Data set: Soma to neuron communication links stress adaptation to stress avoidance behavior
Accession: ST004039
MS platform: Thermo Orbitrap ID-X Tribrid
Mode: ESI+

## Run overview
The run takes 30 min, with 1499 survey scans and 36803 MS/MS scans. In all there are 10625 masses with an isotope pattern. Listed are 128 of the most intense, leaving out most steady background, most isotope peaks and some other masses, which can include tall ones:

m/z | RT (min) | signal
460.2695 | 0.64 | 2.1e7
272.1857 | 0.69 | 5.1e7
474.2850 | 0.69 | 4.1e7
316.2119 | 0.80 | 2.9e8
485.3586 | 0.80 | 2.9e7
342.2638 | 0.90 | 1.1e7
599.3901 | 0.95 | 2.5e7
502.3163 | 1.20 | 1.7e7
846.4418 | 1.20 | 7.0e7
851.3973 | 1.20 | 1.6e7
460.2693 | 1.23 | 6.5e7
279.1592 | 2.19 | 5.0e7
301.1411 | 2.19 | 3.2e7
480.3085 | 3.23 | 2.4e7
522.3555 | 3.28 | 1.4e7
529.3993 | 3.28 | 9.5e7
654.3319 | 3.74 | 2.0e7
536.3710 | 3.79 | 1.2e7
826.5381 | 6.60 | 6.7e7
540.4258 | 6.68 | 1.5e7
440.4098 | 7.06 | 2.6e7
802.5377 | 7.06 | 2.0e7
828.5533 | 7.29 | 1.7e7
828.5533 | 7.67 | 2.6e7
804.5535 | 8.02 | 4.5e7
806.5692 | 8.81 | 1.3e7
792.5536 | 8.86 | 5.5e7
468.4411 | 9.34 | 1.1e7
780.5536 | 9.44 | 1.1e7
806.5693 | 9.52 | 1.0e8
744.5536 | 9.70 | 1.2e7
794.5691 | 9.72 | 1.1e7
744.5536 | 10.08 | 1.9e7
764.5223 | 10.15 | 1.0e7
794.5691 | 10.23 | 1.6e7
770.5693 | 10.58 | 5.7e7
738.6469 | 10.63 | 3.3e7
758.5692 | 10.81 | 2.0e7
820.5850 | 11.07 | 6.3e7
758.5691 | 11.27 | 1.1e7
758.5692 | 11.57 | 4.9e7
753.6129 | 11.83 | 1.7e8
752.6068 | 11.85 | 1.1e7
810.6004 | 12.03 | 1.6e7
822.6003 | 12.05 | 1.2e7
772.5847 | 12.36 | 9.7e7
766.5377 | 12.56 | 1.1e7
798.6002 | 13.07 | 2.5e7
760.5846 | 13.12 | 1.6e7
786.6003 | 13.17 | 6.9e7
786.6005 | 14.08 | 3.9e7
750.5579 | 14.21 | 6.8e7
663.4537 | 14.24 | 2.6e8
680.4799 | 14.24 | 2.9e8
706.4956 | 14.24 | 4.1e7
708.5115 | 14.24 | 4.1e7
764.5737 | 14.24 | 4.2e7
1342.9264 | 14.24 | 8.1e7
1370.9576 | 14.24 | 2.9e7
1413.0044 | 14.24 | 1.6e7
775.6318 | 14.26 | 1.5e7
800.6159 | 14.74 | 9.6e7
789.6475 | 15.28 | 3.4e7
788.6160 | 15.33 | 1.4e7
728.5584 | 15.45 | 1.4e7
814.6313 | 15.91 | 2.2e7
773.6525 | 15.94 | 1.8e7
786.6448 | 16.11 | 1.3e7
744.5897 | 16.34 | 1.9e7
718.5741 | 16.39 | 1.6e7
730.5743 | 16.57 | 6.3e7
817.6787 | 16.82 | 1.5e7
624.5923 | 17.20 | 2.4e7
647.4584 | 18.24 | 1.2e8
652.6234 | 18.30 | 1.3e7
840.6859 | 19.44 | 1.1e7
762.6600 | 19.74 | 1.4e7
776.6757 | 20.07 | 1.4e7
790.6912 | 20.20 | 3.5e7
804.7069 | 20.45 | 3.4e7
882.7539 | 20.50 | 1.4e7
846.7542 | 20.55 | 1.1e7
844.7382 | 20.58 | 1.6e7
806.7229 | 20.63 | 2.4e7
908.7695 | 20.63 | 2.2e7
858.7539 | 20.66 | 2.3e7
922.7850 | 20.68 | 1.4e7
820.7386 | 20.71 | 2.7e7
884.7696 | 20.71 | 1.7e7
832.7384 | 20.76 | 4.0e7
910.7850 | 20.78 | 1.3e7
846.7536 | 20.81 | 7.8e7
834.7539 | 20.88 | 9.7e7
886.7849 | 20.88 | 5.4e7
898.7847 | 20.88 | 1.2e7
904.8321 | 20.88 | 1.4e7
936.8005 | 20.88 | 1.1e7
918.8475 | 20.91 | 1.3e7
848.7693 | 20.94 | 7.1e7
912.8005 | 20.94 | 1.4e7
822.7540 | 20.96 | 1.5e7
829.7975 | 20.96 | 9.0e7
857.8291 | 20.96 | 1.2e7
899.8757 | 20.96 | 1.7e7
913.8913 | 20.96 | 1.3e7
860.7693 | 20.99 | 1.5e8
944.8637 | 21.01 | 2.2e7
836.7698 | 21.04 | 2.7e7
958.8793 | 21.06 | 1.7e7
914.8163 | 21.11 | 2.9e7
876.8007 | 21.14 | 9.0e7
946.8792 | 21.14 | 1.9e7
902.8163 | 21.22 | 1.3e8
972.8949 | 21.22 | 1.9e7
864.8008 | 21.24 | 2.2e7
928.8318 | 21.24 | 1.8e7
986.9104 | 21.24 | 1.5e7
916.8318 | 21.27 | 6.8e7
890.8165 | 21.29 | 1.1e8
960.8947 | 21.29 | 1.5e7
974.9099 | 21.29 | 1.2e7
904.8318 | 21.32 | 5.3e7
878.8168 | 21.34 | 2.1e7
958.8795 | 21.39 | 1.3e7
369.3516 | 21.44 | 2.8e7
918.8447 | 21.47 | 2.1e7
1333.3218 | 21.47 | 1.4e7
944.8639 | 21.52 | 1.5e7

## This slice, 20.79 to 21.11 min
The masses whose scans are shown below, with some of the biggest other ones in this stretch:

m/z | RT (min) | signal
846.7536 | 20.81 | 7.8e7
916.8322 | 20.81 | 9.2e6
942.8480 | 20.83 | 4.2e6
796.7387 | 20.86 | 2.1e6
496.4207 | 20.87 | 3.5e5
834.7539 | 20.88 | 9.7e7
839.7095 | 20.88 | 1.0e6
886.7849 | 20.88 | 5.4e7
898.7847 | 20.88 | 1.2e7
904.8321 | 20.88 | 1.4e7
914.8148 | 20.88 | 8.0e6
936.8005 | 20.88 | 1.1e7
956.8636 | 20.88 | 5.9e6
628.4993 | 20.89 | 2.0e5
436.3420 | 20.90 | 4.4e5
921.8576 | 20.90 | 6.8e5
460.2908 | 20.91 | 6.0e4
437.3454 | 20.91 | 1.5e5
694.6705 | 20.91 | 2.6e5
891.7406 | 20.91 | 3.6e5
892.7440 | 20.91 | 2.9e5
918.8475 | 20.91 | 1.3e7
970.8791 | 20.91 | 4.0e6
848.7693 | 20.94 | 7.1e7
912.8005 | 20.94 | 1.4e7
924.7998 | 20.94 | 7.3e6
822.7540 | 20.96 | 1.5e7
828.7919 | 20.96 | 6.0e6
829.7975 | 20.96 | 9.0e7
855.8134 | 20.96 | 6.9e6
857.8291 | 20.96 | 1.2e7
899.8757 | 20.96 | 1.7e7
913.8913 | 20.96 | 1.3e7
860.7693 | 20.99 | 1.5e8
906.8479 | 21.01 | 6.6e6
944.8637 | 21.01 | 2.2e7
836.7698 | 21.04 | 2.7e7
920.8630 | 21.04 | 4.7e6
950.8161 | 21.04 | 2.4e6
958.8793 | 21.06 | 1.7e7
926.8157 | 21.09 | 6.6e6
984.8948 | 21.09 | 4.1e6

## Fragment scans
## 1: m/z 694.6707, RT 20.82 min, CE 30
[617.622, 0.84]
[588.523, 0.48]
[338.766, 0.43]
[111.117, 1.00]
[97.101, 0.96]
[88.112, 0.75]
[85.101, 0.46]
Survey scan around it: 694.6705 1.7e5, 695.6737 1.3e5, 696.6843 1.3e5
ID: Tentative composition C44H88NO4+. Confidence 0.82.
Peak formulas, by exact mass:
617.622: C42H81O2+ (C2H7NO2 lost)
111.117: C8H15+
97.101: C7H13+
85.101: C6H13+

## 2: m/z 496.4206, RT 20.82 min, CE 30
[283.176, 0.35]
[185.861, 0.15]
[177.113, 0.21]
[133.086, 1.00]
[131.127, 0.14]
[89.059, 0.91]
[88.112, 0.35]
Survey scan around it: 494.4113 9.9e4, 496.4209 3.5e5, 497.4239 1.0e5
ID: The ion is C26H58NO7+. Confidence 0.92.

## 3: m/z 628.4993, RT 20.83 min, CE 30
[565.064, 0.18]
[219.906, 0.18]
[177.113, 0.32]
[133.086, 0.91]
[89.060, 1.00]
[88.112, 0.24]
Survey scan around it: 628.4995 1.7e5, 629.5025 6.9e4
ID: The ion is C32H70NO10+. Confidence 0.96. Likely class: Organooxygen compounds.
Peak formulas, by exact mass:
177.113: C8H17O4+
133.086: C6H13O3+
89.060: C4H9O2+

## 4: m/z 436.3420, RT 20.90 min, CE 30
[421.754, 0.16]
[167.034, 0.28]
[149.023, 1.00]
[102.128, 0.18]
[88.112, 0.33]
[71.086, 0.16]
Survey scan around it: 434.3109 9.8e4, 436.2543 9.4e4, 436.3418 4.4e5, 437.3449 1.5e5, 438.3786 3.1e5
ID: The ion is C26H46NO4+. Confidence 1.00. Likely class: Benzene and substituted derivatives.
Peak formulas, by exact mass:
167.034: C8H7O4+
149.023: C8H5O3+
71.086: C5H11+

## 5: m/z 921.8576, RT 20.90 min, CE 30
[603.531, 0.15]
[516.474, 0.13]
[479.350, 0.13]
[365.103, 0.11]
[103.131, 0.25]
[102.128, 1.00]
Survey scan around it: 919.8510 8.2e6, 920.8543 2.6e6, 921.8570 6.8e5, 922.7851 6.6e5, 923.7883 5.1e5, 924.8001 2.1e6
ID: Tentative composition C57H113N2O6+. This ion alone may not settle the call. Confidence 0.89.
Peak formulas, by exact mass:
603.531: C34H71N2O6+
102.128: C6H16N+

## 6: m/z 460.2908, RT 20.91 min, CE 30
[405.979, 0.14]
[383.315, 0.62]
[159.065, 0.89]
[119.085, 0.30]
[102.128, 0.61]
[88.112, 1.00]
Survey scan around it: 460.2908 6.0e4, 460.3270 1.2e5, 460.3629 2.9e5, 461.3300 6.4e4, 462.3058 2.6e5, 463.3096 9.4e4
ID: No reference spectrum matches. Formula: undetermined. By mass alone: 159.065 C7H11O4+, 119.085 C9H11+, 102.128 C6H16N+, 88.112 C5H14N+. The spectrum may be mixed.

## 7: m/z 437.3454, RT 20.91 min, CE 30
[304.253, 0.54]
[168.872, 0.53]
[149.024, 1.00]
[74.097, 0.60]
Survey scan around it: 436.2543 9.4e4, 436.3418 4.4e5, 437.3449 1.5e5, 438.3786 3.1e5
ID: The ion is C26H46NO4+. Confidence 0.94. Likely class: Benzene and substituted derivatives. The selected precursor is its M+1 isotope peak.

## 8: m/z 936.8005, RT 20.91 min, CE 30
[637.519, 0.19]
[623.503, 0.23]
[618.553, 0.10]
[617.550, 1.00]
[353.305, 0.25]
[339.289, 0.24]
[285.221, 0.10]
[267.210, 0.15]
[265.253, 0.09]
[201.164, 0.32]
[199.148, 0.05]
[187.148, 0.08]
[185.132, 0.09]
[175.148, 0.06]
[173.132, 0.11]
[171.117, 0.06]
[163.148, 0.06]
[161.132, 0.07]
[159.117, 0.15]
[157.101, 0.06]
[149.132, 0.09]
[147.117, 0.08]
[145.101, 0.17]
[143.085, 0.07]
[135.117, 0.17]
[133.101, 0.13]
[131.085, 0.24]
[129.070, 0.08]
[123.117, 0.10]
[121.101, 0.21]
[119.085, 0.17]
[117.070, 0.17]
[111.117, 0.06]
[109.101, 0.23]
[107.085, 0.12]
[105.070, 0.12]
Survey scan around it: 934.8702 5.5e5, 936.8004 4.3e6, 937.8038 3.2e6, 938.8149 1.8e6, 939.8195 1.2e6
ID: Ion C60H106NO6+, likely [M+NH4]+ of C60H102O6; structure open. Confidence 0.99. Likely class: Glycerolipids.
Peak formulas, by exact mass:
637.519: C42H69O4+
623.503: C41H67O4+
617.550: C40H73O4+
353.305: C22H41O3+
339.289: C21H39O3+
285.221: C20H29O+
267.210: C20H27+
265.253: C18H33O+
201.164: C15H21+
199.148: C15H19+
187.148: C14H19+
185.132: C14H17+
175.148: C13H19+
173.132: C13H17+
171.117: C13H15+
163.148: C12H19+
161.132: C12H17+
159.117: C12H15+
157.101: C12H13+
149.132: C11H17+
147.117: C11H15+
145.101: C11H13+
143.085: C11H11+
135.117: C10H15+
133.101: C10H13+
131.085: C10H11+
129.070: C10H9+
123.117: C9H15+
121.101: C9H13+
119.085: C9H11+
117.070: C9H9+
111.117: C8H15+
109.101: C8H13+
107.085: C8H11+
105.070: C8H9+

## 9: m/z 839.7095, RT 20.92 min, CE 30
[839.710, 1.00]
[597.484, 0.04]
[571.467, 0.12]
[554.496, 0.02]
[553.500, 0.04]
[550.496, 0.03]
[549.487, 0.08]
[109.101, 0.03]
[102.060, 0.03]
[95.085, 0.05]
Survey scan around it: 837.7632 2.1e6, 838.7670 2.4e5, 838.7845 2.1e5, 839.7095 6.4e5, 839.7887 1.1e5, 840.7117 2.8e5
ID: The ion is C52H96NaO6+. Confidence 0.99. Likely class: Glycerolipids.
Peak formulas, by exact mass:
839.710: C52H96NaO6+ precursor
597.484: C37H66NaO4+
549.487: C35H65O4+
109.101: C8H13+
95.085: C7H11+

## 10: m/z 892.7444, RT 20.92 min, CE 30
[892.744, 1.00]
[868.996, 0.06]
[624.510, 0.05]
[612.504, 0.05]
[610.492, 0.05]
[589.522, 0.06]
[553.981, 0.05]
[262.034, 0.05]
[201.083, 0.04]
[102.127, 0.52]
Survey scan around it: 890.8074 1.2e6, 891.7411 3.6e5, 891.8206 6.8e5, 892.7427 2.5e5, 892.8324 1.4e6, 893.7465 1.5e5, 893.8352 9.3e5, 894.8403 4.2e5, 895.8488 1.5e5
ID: The ion is C56H100NaO6+. The selected precursor is its M+1 isotope peak. The spectrum may be mixed.

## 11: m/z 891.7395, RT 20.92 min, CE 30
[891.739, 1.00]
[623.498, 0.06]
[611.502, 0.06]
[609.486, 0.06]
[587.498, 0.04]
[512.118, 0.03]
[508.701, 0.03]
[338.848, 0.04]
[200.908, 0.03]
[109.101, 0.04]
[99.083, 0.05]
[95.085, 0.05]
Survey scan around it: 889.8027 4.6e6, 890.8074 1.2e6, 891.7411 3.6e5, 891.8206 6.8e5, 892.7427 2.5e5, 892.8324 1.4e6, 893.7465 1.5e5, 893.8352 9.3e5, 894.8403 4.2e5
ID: Tentative composition C56H100NaO6+. The spectrum may be mixed.
Peak formulas, by exact mass:
891.739: C56H100NaO6+ precursor
623.498: C39H68NaO4+
109.101: C8H13+
95.085: C7H11+

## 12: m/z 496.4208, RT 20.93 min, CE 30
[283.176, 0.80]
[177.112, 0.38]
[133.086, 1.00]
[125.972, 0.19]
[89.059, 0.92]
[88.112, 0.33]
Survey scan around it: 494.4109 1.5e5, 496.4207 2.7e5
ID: The ion is C26H58NO7+. Confidence 0.92. Likely class: Organooxygen compounds.
Peak formulas, by exact mass:
283.176: C12H27O7+

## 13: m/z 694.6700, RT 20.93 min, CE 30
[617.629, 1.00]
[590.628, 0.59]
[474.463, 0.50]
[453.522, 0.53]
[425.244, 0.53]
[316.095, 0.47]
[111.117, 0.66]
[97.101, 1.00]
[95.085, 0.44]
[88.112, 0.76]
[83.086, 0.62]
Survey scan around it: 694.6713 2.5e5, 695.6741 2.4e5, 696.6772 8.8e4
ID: Tentative composition C44H88NO4+. A better scan would help confirm this.

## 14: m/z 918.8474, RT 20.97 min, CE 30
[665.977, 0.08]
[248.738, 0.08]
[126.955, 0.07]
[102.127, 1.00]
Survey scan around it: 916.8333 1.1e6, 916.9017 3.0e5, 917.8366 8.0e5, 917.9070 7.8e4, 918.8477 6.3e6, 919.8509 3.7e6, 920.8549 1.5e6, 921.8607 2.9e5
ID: Tentative composition C58H112NO6+. Confidence 0.84. Likely class: Glycerolipids.

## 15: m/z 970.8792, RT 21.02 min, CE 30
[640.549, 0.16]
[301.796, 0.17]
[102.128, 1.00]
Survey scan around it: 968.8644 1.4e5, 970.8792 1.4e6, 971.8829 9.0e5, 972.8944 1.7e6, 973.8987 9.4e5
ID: Tentative composition C62H116NO6+. Confidence 0.85.
Peak formulas, by exact mass:
640.549: C38H74NO6+

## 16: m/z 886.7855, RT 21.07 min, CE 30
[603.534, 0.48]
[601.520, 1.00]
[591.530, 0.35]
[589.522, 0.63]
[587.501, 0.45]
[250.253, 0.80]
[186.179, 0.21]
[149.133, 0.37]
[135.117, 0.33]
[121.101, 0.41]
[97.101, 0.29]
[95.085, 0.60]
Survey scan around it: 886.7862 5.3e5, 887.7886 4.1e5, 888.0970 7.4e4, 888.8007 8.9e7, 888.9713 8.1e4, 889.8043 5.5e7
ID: The ion is C56H104NO6+. Confidence 1.00. Likely class: Glycerolipids.
Peak formulas, by exact mass:
603.534: C39H71O4+
601.520: C39H69O4+
587.501: C38H67O4+
250.253: C17H32N+
149.133: C11H17+
135.117: C10H15+
121.101: C9H13+
97.101: C7H13+
95.085: C7H11+

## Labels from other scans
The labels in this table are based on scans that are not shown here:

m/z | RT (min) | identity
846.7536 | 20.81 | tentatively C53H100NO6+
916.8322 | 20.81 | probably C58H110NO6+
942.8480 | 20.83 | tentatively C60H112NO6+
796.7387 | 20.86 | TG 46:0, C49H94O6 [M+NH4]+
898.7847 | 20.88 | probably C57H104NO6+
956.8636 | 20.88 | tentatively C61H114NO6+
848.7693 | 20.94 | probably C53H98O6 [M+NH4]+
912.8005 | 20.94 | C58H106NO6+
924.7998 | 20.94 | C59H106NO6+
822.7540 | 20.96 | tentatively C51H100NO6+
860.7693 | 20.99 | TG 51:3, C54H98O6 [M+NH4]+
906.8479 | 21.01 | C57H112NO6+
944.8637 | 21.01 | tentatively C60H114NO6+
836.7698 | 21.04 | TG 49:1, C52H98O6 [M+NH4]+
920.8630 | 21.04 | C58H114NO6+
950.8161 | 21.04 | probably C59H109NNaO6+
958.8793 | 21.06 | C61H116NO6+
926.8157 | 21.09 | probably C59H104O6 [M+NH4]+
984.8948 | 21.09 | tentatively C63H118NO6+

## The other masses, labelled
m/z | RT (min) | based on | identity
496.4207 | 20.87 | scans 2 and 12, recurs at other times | C26H58NO7+ (perhaps background, or a peak's tail)
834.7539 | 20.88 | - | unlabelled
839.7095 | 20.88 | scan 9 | C52H96NaO6+
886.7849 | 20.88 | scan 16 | C56H104NO6+
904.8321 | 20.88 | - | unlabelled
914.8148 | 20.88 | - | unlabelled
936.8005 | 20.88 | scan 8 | probably C60H102O6 [M+NH4]+
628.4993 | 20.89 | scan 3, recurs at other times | C32H70NO10+ (perhaps background, or a peak's tail)
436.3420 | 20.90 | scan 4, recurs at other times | C26H46NO4+ (perhaps background, or a peak's tail)
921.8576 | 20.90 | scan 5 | tentatively C57H113N2O6+
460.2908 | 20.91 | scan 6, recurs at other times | unlabelled (perhaps background, or a peak's tail)
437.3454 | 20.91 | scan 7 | perhaps an isotope peak of C26H46NO4+
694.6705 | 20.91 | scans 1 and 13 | tentatively C44H88NO4+
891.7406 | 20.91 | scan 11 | tentatively C56H100NaO6+ (the spectrum may be mixed)
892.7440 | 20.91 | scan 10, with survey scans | probably an isotope peak of 891.7406
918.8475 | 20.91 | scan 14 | tentatively C58H112NO6+
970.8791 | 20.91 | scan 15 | tentatively C62H116NO6+
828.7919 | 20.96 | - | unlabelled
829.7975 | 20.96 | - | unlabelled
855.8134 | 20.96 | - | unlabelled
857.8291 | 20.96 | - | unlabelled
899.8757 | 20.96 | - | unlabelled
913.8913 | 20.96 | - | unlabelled